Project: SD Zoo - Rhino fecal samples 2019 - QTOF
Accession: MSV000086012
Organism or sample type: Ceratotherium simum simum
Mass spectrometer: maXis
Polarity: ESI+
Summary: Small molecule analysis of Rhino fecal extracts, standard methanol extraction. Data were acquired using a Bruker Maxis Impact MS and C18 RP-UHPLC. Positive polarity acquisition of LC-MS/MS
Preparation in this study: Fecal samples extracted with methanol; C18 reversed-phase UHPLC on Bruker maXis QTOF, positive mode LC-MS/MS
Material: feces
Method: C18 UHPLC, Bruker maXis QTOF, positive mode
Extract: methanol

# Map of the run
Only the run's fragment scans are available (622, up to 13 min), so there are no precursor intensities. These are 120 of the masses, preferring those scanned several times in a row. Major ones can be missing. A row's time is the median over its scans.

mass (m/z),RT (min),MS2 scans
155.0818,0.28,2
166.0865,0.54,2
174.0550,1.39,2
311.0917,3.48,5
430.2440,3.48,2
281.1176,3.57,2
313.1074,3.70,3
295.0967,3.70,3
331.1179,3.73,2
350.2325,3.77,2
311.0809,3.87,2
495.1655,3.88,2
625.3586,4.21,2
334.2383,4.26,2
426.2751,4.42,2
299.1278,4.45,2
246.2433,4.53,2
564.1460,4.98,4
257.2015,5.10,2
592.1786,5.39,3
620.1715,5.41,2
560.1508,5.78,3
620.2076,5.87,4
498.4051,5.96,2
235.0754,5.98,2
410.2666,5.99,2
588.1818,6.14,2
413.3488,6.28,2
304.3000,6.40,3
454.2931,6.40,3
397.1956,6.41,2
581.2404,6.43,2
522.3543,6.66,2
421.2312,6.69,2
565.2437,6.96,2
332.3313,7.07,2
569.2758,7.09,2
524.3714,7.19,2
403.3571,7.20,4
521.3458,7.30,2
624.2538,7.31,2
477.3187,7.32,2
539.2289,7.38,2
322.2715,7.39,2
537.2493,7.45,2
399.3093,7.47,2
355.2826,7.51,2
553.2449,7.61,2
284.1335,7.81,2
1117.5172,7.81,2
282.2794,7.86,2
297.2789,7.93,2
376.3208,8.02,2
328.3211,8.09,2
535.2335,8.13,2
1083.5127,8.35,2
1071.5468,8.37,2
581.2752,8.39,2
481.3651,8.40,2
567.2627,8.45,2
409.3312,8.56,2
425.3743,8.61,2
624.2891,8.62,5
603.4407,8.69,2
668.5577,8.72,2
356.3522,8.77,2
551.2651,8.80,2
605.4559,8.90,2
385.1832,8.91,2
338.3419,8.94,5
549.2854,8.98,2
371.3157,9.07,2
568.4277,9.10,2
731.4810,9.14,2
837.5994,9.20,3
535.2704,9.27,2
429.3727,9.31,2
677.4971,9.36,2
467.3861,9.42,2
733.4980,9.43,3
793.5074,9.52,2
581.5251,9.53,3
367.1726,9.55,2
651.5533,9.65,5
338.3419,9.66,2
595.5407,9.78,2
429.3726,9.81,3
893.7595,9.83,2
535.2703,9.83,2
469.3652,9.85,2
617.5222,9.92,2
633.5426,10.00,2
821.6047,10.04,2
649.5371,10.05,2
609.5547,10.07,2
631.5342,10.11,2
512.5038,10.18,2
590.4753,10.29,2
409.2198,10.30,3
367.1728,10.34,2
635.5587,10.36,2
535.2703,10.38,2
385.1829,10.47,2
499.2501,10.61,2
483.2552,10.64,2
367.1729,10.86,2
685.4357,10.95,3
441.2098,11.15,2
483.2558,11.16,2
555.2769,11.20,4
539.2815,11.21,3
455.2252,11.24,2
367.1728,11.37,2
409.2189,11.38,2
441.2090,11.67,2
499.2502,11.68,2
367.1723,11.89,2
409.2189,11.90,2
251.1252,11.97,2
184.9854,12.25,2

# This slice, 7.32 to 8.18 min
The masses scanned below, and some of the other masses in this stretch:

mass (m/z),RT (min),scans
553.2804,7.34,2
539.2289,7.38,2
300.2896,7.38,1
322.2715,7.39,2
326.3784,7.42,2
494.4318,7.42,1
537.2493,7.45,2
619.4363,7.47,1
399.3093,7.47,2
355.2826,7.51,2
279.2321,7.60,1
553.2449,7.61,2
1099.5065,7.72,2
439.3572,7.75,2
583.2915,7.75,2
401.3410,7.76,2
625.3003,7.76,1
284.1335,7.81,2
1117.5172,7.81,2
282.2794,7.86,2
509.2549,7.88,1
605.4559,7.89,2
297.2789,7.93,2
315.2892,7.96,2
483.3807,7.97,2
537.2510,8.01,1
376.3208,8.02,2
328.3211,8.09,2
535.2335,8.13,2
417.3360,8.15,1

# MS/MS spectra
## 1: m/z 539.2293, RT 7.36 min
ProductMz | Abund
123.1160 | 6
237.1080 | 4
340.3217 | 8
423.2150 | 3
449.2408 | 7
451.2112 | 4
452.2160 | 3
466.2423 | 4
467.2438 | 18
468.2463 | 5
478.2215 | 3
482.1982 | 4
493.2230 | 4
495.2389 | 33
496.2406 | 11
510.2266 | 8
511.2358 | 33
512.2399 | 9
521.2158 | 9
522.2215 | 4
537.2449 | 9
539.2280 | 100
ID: Losses from the precursor: CO to 511.2358, CO2 to 495.2389, CH2O2 to 493.2230. No confident formula. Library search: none.

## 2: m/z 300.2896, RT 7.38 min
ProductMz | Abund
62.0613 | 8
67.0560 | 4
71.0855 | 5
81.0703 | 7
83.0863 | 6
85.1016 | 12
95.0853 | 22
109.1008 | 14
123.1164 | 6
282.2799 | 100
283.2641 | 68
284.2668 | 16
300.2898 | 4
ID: Tentative: Palmitoylethanolamide (C18H37NO2, [M+H]+), CCCCCCCCCCCCCCCC(=O)NCCO, or a close isomer. Branching and double-bond position are not determined by this spectrum. (Organic acids and derivatives > Carboximidic acids and derivatives).
Assigned peaks: 71.0855 C5H11+; 85.1016 C6H13+; 282.2799 C18H36NO+ loss of H2O; 283.2641 C18H35O2+ loss of NH3; 300.2898 C18H38NO2+ (precursor)

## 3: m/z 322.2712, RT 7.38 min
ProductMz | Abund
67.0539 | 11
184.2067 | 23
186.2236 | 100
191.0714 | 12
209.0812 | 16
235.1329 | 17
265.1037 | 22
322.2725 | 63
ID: Elutes with scan 2, and together they fit one molecule, C18H37NO2, as [M+H]+ there and [M+Na]+ here. That would make the ion C18H37NNaO2+.

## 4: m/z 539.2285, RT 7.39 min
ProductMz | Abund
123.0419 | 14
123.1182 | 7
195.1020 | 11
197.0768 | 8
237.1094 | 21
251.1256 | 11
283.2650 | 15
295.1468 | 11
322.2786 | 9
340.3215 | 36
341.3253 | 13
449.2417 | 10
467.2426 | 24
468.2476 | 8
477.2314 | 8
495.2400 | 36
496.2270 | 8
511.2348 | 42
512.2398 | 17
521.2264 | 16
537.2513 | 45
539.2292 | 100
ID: Losses from the precursor: CO to 511.2348, CO2 to 495.2400. No confident formula. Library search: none.

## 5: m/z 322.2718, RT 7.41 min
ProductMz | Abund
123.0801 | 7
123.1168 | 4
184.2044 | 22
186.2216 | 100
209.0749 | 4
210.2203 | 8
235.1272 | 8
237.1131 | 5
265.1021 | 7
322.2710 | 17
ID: Elutes with scan 2, and together they fit one molecule, C18H37NO2, as [M+H]+ there and [M+Na]+ here. [M+Na]+ of C18H37NO2; probably Palmitoylethanolamide, CCCCCCCCCCCCCCCC(=O)NCCO or a near isomer. This ion alone may not settle the call. (p = 0.71).
Assigned peaks: 123.0801 C8H11O+; 123.1168 C9H15+; 186.2216 C12H28N+; 322.2710 C18H37NNaO2+ (precursor)

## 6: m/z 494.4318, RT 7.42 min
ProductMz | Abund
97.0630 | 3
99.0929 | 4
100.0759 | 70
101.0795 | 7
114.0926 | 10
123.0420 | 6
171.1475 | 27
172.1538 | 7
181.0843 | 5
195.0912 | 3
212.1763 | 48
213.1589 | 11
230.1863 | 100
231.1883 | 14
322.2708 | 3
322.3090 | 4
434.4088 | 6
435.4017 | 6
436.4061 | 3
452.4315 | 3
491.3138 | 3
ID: Small ions: 100.0759 C5H10NO+. Candidate ion formulas, none certain: C29H56N3O3+, score 0.19. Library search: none.

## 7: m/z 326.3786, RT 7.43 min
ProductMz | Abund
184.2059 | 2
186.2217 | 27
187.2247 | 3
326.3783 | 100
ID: [M]+ of C22H48N: Didecyl-dimethylammonium, CCCCCCCCCC[N+](C)(C)CCCCCCCCCC, or an isomer much like it. (p = 0.96). Likely class: Organonitrogen compounds.
Assigned peaks: 184.2059 C12H26N+; 186.2217 C12H28N+; 326.3783 C22H48N+ (precursor)

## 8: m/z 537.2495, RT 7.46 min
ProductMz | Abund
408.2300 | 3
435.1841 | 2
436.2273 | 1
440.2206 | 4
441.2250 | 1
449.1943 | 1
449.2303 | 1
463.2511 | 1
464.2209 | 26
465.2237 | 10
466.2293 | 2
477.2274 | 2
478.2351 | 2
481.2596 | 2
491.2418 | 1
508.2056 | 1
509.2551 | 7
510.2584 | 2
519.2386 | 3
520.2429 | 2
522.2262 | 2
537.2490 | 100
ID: Likely formula C32H32N4O4 ([M+H]+, ion C32H33N4O4+). (p = 0.81).
Assigned peaks: 436.2273 C30H30NO2+; 463.2511 C30H31N4O+ loss of C2H2O3; 477.2274 C30H29N4O2+ loss of C2H4O2; 481.2596 C30H33N4O2+ loss of C2O2; 509.2551 C31H33N4O3+ loss of CO; 519.2386 C32H31N4O3+ loss of H2O; 537.2490 C32H33N4O4+ (precursor)
Chance of each structure for C32H32N4O4 [M+H]+: C=Cc1c(C)c2cc3nc(cc4[nH]c(cc5nc(cc1[nH]2)C(C)=C5CC)c(C)c4C(=O)O)C(CCC(=O)O)=C3C: 0.10; CCC1=C(C)C2=CC3=NC(=CC4=NC(=CC5=NC(=CC1=N2)C(C)=C5)C(C)=C4CCC(=O)O)C(CCC(=O)O)=C3C: 0.06; other: 0.84

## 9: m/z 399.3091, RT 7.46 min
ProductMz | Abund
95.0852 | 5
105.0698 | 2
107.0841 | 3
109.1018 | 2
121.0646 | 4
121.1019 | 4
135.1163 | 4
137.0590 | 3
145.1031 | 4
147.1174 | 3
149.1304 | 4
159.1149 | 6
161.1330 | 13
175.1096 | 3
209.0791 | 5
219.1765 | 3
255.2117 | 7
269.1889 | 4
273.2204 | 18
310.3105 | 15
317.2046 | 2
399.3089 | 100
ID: Small ions: 161.1330 C12H17+, 147.1174 C11H15+, 135.1163 C10H15+, 121.1019 C9H13+, 109.1018 C8H13+, 105.0698 C8H9+, 95.0852 C7H11+. No confident formula. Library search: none.

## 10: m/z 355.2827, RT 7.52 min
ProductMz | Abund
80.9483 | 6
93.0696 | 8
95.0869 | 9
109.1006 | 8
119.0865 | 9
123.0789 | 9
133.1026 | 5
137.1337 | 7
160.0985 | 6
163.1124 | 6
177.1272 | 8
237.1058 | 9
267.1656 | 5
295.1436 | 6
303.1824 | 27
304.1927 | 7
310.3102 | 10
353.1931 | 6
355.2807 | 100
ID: Small ions: 119.0865 C9H11+, 109.1006 C8H13+, 93.0696 C7H9+. No confident formula. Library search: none.

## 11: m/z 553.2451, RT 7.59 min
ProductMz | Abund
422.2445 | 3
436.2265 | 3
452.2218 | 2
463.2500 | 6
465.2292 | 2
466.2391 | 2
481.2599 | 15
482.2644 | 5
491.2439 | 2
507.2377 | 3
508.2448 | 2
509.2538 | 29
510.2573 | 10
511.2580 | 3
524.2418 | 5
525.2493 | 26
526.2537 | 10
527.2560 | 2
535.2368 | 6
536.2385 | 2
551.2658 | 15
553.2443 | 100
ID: Likely formula C32H32N4O5 ([M+H]+, ion C32H33N4O5+). (p = 0.78).
Assigned peaks: 436.2265 C30H30NO2+; 452.2218 C30H30NO3+; 463.2500 C30H31N4O+ loss of C2H2O4; 465.2292 C29H29N4O2+ loss of C3H4O3; 466.2391 C31H32NO3+ loss of CHN3O2; 481.2599 C30H33N4O2+ loss of C2O3; 491.2439 C31H31N4O2+ loss of CH2O3; 507.2377 C31H31N4O3+ loss of CH2O2; 509.2538 C31H33N4O3+ loss of CO2; 524.2418 C31H32N4O4+•; 525.2493 C31H33N4O4+ loss of CO; 535.2368 C32H31N4O4+ loss of H2O; 553.2443 C32H33N4O5+ (precursor)

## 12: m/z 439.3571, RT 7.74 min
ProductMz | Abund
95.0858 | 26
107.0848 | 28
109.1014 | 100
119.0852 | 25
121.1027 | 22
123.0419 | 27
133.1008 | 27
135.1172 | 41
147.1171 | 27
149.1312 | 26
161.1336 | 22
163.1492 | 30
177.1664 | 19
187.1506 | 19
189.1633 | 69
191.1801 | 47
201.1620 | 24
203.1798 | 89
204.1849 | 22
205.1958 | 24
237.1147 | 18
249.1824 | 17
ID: Ion formula C30H47O2+; adduct and structure open. (p = 1.00). Likely class: Prenol lipids.
Assigned peaks: 95.0858 C7H11+; 107.0848 C8H11+; 109.1014 C8H13+; 119.0852 C9H11+; 133.1008 C10H13+; 135.1172 C10H15+; 147.1171 C11H15+; 161.1336 C12H17+; 163.1492 C12H19+; 189.1633 C14H21+; 191.1801 C14H23+; 203.1798 C15H23+; 205.1958 C15H25+

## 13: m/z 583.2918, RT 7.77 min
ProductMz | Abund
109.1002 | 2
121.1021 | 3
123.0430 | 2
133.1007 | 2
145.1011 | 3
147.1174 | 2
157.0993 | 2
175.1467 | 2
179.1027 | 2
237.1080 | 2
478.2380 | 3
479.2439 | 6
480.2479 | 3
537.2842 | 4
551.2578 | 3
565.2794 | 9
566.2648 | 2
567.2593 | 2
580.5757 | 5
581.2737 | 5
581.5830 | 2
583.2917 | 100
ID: Losses from the precursor: NH3 to 566.2648. Candidate ion formulas, none certain: C34H39N4O5+, score 0.80. The first would be C34H38N4O5 as [M+H]+. Under C34H39N4O5+: assigned product ions: 567.2593 C33H35N4O5+, 566.2648 C34H36N3O5+, 565.2794 C34H37N4O4+, 537.2842 C33H37N4O3+, 479.2439 C30H31N4O2+, 478.2380 C32H32NO3+, 179.1027 C6H15N2O4+, 147.1174 C11H15+, 145.1011 C11H13+, 133.1007 C10H13+, 121.1021 C9H13+. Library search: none.

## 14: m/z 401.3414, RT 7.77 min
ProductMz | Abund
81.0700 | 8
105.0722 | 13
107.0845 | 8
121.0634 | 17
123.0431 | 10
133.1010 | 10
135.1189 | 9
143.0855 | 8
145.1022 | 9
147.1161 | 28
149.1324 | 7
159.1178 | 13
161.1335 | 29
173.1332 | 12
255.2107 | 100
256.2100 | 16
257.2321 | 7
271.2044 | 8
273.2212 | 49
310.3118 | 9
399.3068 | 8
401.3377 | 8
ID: Likely formula C27H44O2 ([M+H]+, ion C27H45O2+). (p = 0.75). Likely class: Steroids and steroid derivatives.
Assigned peaks: 81.0700 C6H9+; 133.1010 C10H13+; 143.0855 C11H11+; 145.1022 C11H13+; 147.1161 C11H15+; 149.1324 C11H17+; 159.1178 C12H15+; 161.1335 C12H17+; 173.1332 C13H17+; 255.2107 C19H27+; 273.2212 C19H29O+; 401.3377 C27H45O2+ (precursor)
Chance of each structure: C=C(C)CCC1OC2CC3C4CCC5CC(O)CCC5(C)C4CCC3(C)C2C1C as [M+H]+: 0.28; CC(CO)CCC1OC2CC3C4CCC5CC(O)CCC5(C)C4CCC3(C)C2C1C as [M+H-H2O]+: 0.06; CC(CO)CCC1OC2CC3C4CC=C5CCCCC5(C)C4CCC3(C)C2C1C as [M+H]+: 0.05; Sapogenins, CC1CCC2(OC1)OC1CC3C4CCC5CCCCC5(C)C4CCC3(C)C1C2C as [M+H]+: 0.04; other: 0.57

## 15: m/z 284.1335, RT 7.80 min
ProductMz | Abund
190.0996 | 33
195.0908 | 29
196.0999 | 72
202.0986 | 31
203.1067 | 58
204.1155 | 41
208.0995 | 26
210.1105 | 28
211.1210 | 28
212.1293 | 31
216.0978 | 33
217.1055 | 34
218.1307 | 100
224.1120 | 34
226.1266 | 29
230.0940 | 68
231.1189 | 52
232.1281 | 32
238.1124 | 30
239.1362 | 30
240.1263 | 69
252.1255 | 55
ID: Losses from the precursor: C2H4O2 to 224.1120. No confident formula. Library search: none.

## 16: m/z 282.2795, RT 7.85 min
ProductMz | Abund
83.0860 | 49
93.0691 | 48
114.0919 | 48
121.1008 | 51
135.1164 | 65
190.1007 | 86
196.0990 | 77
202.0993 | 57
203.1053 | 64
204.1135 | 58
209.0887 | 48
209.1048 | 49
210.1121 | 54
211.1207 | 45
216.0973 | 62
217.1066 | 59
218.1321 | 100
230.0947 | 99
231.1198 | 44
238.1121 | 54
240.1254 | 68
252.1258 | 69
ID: Best ion formula, uncertain: C18H36NO+. Much of the strong signal is not assigned to this ion.

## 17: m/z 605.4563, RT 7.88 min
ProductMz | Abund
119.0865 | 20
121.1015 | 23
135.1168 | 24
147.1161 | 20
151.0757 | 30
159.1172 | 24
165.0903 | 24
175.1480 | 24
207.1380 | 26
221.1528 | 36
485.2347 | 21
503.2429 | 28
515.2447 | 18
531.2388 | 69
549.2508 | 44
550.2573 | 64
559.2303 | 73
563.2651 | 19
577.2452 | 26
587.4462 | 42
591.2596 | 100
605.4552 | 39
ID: Losses from the precursor: H2O to 587.4462. Small ions: 159.1172 C12H15+, 135.1168 C10H15+, 121.1015 C9H13+, 119.0865 C9H11+. No confident formula. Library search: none.

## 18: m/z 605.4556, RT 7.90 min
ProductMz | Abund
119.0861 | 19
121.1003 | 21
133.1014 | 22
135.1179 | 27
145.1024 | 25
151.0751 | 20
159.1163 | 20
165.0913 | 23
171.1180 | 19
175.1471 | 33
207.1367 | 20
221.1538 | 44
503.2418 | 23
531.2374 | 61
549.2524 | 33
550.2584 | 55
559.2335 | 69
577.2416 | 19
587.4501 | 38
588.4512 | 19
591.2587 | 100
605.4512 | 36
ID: Small ions: 159.1163 C12H15+, 133.1014 C10H13+, 119.0861 C9H11+. No confident formula. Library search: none.

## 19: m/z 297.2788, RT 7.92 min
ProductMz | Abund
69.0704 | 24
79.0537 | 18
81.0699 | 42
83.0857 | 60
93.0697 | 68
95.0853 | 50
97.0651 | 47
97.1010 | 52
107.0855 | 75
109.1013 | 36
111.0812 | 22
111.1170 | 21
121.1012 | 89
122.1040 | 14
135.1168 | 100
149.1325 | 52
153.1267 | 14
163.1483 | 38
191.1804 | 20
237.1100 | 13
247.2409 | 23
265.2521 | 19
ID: Likely formula C19H36O2 ([M+H]+, ion C19H37O2+). (p = 0.82). Likely class: Fatty Acyls.
Assigned peaks: 69.0704 C5H9+; 79.0537 C6H7+; 81.0699 C6H9+; 83.0857 C6H11+; 93.0697 C7H9+; 95.0853 C7H11+; 97.0651 C6H9O+; 97.1010 C7H13+; 107.0855 C8H11+; 109.1013 C8H13+; 111.0812 C7H11O+; 111.1170 C8H15+; 121.1012 C9H13+; 135.1168 C10H15+; 149.1325 C11H17+; 153.1267 C10H17O+; 163.1483 C12H19+; 265.2521 C18H33O+ loss of CH4O

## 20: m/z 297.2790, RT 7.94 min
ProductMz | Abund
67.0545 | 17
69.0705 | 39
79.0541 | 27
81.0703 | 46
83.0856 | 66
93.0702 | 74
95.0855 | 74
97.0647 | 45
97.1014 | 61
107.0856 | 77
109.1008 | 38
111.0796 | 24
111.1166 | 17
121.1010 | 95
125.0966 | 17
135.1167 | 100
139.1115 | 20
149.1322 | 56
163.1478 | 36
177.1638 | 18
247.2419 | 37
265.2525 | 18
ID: Likely formula C19H36O2 ([M+H]+, ion C19H37O2+). (p = 0.83). Likely class: Fatty Acyls.
Assigned peaks: 67.0545 C5H7+; 69.0705 C5H9+; 79.0541 C6H7+; 81.0703 C6H9+; 83.0856 C6H11+; 93.0702 C7H9+; 95.0855 C7H11+; 97.0647 C6H9O+; 97.1014 C7H13+; 107.0856 C8H11+; 109.1008 C8H13+; 111.0796 C7H11O+; 111.1166 C8H15+; 121.1010 C9H13+; 125.0966 C8H13O+; 135.1167 C10H15+; 139.1115 C9H15O+; 149.1322 C11H17+; 163.1478 C12H19+; 247.2419 C18H31+; 265.2525 C18H33O+ loss of CH4O

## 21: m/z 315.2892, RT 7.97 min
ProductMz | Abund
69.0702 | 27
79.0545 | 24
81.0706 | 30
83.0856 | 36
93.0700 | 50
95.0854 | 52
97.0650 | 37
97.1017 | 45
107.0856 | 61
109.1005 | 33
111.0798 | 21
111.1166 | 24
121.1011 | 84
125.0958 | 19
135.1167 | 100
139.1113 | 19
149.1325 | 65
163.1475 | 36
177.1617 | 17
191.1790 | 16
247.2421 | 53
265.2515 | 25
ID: Likely formula C19H38O3 ([M+H]+, ion C19H39O3+). (p = 0.99). Likely class: Fatty Acyls.
Assigned peaks: 69.0702 C5H9+; 79.0545 C6H7+; 81.0706 C6H9+; 83.0856 C6H11+; 93.0700 C7H9+; 95.0854 C7H11+; 97.0650 C6H9O+; 97.1017 C7H13+; 107.0856 C8H11+; 109.1005 C8H13+; 111.0798 C7H11O+; 111.1166 C8H15+; 121.1011 C9H13+; 125.0958 C8H13O+; 135.1167 C10H15+; 139.1113 C9H15O+; 149.1325 C11H17+; 163.1475 C12H19+; 247.2421 C18H31+

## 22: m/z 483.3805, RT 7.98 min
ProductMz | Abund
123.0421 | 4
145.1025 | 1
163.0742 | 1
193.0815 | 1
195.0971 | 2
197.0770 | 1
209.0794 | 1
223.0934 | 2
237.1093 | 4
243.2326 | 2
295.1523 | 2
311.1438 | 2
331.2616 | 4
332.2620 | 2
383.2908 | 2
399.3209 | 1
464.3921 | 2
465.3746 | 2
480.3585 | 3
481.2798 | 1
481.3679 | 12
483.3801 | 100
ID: Best ion formula, uncertain: C30H52NaO3+. The call may need more than this one scan.

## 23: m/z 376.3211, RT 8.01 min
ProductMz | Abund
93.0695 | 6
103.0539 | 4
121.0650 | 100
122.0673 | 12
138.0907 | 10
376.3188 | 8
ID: Ion formula C24H42NO2+; adduct and structure open. (p = 1.00). Likely class: Phenols.
Assigned peaks: 93.0695 C7H9+; 121.0650 C8H9O+; 138.0907 C8H12NO+; 376.3188 C24H42NO2+ (precursor)

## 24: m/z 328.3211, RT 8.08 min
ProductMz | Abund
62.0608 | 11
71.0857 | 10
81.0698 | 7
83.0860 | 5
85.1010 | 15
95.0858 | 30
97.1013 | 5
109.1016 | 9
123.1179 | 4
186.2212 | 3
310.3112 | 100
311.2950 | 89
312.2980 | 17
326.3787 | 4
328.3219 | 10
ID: [M+H]+ of C20H41NO2; a weak lead is NAE 18:0, CCCCCCCCCCCCCCCCCC(=O)NCCO or something close to it. (p = 0.58). Likely class: Organonitrogen compounds.
Assigned peaks: 62.0608 C2H8NO+; 71.0857 C5H11+; 81.0698 C6H9+; 83.0860 C6H11+; 85.1010 C6H13+; 95.0858 C7H11+; 97.1013 C7H13+; 109.1016 C8H13+; 310.3112 C20H40NO+ loss of H2O; 311.2950 C20H39O2+ loss of NH3; 328.3219 C20H42NO2+ (precursor)

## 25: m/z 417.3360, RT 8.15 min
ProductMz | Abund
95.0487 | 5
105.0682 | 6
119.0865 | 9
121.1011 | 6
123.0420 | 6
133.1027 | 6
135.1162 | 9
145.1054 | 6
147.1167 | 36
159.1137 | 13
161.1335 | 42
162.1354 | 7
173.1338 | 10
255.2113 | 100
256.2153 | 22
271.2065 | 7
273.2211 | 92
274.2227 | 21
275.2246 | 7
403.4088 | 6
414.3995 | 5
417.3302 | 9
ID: Tentatively Tigogenin, CC1CCC2(OC1)OC1CC3C4CCC5CC(O)CCC5(C)C4CCC3(C)C1C2C (C27H44O3, [M+H]+). (p = 0.56). Likely class: Prenol lipids.
Assigned peaks: 95.0487 C6H7O+; 119.0865 C9H11+; 121.1011 C9H13+; 135.1162 C10H15+; 147.1167 C11H15+; 161.1335 C12H17+; 255.2113 C19H27+; 271.2065 C19H27O+; 273.2211 C19H29O+
Chance of each structure for C27H44O3 [M+H]+: Tigogenin, CC1CCC2(OC1)OC1CC3C4CCC5CC(O)CCC5(C)C4CCC3(C)C1C2C: 0.56; CC1CCC2(OC1)OC1CC3C4CCC5CCC(O)CC5(C)C4CCC3(C)C1C2C: 0.09; CC1=C(CCC(C)CO)OC2CC3C4CCC5CC(O)CCC5(C)C4CCC3(C)C12: 0.03; other: 0.32

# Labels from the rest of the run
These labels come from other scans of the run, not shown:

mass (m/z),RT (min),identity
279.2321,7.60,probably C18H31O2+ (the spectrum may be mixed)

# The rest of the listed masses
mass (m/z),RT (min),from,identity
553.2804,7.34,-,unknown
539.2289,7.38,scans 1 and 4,unknown
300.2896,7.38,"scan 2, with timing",probably [M+H]+ of the molecule that gives 322.2715 (likely Palmitoylethanolamide or an isomer)
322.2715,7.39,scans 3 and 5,"likely Palmitoylethanolamide or an isomer, C18H37NO2 [M+Na]+"
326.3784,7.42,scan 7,"Didecyl-dimethylammonium or an isomer, C22H48N [M]+, usually a lab contaminant"
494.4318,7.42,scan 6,unknown
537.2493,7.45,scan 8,probably C32H32N4O4 [M+H]+
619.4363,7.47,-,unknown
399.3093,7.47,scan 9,unknown
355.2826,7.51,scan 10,unknown
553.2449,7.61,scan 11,probably C32H32N4O5 [M+H]+
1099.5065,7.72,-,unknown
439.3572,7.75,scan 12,C30H47O2+
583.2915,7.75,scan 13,unknown
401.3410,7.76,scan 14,probably C27H44O2 [M+H]+
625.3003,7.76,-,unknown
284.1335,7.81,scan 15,unknown
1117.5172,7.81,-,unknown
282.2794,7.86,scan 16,tentatively C18H36NO+ (the spectrum may be mixed)
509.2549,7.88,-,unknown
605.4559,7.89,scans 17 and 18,unknown
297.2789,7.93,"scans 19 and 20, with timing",probably [M+H-H2O]+ of the molecule that gives 315.2892 (C19H38O3)
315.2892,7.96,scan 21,probably C19H38O3 [M+H]+
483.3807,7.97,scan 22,tentatively C30H52NaO3+
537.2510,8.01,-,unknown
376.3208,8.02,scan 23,C24H42NO2+
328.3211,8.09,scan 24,"tentatively NAE 18:0 or an isomer, C20H41NO2 [M+H]+"
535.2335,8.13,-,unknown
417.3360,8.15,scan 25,"tentatively Tigogenin, C27H44O3 [M+H]+"

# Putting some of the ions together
- At 7.39 min, 2 masses probably come from one molecule, likely Palmitoylethanolamide or an isomer (C18H37NO2): 322.2715 [M+Na]+ and 300.2896 [M+H]+.
- At 7.96 min, 2 masses probably come from one molecule, C19H38O3: 315.2892 [M+H]+ and 297.2789 [M+H-H2O]+.